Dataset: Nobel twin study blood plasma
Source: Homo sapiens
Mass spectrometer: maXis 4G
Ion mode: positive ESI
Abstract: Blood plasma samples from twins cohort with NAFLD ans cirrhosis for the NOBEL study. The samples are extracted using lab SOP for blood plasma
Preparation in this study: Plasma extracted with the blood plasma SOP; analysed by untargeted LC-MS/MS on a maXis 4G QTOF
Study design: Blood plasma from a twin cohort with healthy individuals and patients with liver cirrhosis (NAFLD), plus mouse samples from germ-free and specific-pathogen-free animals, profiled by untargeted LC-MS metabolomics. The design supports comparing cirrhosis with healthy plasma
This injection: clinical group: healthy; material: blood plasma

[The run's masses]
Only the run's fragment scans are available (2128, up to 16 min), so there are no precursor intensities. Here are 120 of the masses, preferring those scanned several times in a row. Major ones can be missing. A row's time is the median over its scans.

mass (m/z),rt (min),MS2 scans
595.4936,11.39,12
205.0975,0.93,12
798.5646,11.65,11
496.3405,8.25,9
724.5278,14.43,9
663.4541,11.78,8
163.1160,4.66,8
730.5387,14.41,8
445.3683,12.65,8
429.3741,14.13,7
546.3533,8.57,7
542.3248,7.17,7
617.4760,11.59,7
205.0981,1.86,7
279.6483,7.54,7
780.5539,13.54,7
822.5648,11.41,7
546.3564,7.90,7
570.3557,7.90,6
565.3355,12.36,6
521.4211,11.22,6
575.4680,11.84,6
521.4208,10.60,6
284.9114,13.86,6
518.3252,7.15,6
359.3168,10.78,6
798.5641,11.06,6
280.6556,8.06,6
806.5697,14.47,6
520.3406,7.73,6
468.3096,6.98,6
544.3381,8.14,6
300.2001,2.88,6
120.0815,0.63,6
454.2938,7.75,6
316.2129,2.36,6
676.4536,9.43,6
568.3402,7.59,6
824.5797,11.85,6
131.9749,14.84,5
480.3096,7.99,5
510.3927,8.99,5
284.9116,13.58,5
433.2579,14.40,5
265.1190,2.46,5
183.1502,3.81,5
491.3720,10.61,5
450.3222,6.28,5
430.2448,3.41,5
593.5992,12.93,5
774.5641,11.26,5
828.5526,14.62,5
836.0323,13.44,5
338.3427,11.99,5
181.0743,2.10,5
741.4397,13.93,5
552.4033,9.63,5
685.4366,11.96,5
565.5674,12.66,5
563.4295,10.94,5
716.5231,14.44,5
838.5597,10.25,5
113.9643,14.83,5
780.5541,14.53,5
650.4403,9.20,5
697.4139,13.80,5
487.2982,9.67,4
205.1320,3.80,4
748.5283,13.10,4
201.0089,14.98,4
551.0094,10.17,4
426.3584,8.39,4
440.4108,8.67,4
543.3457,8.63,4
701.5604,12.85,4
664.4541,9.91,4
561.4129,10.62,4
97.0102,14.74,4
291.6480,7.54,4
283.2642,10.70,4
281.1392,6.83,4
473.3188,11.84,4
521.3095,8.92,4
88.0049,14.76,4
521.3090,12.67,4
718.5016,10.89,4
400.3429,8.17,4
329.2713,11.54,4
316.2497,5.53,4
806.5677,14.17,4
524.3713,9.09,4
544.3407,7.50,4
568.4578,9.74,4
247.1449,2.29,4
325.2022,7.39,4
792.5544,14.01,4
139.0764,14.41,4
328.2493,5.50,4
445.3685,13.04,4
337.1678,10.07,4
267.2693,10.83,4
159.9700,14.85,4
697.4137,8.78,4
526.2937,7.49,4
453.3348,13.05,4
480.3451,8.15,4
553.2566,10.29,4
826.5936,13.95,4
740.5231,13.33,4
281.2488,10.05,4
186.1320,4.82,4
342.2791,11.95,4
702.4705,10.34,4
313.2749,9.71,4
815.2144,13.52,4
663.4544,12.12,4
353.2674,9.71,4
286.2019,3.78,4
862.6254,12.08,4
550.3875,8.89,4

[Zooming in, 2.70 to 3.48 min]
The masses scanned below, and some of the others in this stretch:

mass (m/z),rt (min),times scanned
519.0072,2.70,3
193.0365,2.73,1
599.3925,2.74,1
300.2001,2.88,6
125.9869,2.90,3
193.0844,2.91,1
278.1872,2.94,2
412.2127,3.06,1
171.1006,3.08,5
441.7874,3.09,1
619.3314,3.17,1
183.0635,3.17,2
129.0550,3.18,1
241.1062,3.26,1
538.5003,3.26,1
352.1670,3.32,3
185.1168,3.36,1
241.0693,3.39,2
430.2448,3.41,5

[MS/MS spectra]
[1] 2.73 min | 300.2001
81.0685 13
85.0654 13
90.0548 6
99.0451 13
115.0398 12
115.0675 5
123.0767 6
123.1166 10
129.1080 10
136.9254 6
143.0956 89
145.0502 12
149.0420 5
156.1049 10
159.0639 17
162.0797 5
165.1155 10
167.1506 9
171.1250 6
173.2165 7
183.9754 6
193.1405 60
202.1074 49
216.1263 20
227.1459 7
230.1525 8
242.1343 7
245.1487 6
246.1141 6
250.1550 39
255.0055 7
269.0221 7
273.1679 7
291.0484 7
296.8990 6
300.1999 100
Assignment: By mass alone: 123.1166 C9H15+, 99.0451 C5H7O2+, 90.0548 C3H8NO2+, 85.0654 C5H9O+.

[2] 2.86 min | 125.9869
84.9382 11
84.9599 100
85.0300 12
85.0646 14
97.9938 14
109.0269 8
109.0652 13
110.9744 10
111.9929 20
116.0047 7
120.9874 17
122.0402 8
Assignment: Reads as inorganic or metal-containing ion. A better scan would help confirm this.

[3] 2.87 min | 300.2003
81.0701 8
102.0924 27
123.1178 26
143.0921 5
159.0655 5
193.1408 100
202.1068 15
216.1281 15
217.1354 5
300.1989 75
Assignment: By mass alone: 123.1178 C9H15+, 102.0924 C5H12NO+, 81.0701 C6H9+.

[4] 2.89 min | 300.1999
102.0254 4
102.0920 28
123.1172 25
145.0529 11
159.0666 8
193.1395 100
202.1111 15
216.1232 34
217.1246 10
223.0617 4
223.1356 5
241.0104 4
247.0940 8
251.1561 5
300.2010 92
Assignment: By mass alone: 123.1172 C9H15+, 102.0920 C5H12NO+.

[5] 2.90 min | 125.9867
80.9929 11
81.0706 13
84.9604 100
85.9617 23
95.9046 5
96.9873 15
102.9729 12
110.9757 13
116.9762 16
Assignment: Reads as inorganic or metal-containing ion. A better scan would help confirm this.

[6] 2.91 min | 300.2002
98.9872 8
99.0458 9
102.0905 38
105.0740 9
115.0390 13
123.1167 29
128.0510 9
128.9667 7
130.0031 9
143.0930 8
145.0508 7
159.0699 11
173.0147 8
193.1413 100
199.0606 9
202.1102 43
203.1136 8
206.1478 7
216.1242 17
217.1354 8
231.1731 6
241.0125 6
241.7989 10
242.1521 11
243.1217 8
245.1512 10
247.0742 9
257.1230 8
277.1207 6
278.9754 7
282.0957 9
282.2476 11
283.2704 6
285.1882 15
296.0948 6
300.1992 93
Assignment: By mass alone: 123.1167 C9H15+.

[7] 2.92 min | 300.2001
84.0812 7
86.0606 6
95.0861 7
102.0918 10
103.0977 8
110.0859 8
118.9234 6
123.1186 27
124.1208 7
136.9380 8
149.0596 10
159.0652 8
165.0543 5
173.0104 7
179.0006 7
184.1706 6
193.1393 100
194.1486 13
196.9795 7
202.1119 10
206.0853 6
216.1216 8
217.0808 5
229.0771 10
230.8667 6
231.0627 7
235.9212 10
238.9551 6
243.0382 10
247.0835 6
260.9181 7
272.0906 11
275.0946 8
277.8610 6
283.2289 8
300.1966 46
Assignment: By mass alone: 103.0977 C3H11N4+, 102.0918 C5H12NO+, 95.0861 C7H11+, 86.0606 C4H8NO+, 84.0812 C5H10N+.

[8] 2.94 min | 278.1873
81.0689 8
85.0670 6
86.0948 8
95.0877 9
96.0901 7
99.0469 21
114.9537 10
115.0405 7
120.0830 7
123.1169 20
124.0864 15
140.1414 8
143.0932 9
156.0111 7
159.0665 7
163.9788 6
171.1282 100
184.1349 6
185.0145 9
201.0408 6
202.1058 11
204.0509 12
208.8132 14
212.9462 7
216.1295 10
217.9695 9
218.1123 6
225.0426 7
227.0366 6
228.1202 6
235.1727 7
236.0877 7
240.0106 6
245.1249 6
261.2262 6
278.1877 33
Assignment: By mass alone: 123.1169 C9H15+.

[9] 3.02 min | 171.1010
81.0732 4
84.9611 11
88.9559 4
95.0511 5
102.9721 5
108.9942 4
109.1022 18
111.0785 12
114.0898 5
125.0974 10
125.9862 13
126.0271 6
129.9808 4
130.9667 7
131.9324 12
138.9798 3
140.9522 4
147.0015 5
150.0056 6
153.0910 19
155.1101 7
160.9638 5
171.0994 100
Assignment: Mass differences fit H2O to 153.0910. By mass alone: 125.0974 C8H13O+, 109.1022 C8H13+.

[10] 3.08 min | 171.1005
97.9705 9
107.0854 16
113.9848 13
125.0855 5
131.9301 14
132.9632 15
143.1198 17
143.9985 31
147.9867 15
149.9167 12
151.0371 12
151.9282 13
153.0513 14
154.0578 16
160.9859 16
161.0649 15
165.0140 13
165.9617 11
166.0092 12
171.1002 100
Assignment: Mass differences fit CH2O2 + H2O to 107.0854. By mass alone: 107.0854 C8H11+.

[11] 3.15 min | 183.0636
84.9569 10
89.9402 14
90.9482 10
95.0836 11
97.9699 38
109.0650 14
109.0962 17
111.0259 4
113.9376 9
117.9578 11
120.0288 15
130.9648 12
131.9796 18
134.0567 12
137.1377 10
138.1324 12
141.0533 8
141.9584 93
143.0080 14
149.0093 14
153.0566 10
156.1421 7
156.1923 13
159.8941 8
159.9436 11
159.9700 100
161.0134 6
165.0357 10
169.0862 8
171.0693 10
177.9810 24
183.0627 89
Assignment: Reads as inorganic or metal-containing ion. A better scan would help confirm this.

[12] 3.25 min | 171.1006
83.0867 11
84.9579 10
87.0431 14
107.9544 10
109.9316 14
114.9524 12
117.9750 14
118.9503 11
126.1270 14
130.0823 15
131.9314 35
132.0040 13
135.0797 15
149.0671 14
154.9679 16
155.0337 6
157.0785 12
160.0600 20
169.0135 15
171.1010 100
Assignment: Tentative composition C9H15O3+. Possibly formed in the source. Some main peaks are unassigned, so the spectrum may be mixed.

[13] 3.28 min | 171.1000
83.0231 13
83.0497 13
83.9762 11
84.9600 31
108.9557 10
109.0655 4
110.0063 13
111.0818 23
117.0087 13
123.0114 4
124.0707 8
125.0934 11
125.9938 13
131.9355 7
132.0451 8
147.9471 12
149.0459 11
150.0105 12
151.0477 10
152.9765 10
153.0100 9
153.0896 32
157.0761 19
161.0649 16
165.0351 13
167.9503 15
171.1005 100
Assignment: Mass differences fit H2O to 153.0896.

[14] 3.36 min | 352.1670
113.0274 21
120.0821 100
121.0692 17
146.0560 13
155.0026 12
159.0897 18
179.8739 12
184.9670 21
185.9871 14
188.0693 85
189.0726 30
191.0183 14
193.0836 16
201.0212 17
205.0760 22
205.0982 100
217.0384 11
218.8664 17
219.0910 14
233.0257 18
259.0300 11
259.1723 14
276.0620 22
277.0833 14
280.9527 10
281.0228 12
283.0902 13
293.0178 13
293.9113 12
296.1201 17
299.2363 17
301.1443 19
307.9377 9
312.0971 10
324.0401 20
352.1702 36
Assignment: [M+H]+ of C20H21N3O3; a weak lead is H-phe-trp-oh, NC(Cc1ccccc1)C(=O)NC(Cc1c[nH]c2ccccc12)C(=O)O or something close to it.

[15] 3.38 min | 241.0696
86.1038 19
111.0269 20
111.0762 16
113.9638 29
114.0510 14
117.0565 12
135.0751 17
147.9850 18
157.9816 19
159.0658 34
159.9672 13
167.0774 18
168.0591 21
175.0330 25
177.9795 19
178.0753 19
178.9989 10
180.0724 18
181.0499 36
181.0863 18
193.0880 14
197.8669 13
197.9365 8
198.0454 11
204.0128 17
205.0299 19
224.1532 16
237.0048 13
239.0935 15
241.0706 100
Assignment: Tentative composition C9H14NaO6+. A better scan would help confirm this. Some main peaks are unassigned, so the spectrum may be mixed.

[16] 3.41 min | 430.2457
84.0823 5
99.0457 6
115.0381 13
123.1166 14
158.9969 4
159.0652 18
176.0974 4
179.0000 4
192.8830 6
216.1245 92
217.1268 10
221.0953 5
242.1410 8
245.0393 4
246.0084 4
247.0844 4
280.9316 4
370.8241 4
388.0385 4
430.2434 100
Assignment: Tentative composition C21H36NO8+. A better scan would help confirm this.
Peaks:
- m/z 430.2434 precursor
- m/z 242.1410 C12H20NO4+
- m/z 216.1245 C10H18NO4+
- m/z 159.0652 C7H11O4+
- m/z 123.1166 C9H15+

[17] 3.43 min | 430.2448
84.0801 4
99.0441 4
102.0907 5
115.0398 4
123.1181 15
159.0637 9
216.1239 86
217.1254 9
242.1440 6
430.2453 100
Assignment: Tentative composition C21H36NO8+. A better scan would help confirm this.
Peaks:
- m/z 430.2453 precursor
- m/z 216.1239 C10H18NO4+
- m/z 123.1181 C9H15+
- m/z 115.0398 C5H7O3+
- m/z 99.0441 C5H7O2+

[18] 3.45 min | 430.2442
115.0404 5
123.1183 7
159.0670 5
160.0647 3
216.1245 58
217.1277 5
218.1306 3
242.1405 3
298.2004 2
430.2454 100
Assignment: Tentative composition C21H36NO8+. A better scan would help confirm this.
Peaks:
- m/z 430.2454 precursor
- m/z 242.1405 C12H20NO4+
- m/z 216.1245 C10H18NO4+
- m/z 123.1183 C9H15+
- m/z 115.0404 C5H7O3+

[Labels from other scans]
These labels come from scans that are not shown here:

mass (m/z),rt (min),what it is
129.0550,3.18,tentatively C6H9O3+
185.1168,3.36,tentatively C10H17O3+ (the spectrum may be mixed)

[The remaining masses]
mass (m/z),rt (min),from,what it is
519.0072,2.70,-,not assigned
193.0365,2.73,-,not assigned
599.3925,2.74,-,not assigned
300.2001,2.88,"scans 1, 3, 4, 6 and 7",not assigned
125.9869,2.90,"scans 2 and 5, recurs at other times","probably an inorganic or metal-containing ion (perhaps background, or a peak's tail)"
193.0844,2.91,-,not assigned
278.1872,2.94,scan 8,not assigned
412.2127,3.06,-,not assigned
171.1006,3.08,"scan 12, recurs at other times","tentatively C9H15O3+ (the spectrum may be mixed) (perhaps background, or a peak's tail)"
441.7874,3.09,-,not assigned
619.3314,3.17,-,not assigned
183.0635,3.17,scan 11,probably an inorganic or metal-containing ion
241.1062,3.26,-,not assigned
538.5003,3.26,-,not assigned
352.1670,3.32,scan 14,"tentatively H-phe-trp-oh or an isomer, C20H21N3O3 [M+H]+"
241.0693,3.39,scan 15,tentatively C9H14NaO6+ (the spectrum may be mixed)
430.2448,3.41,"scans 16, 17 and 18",tentatively C21H36NO8+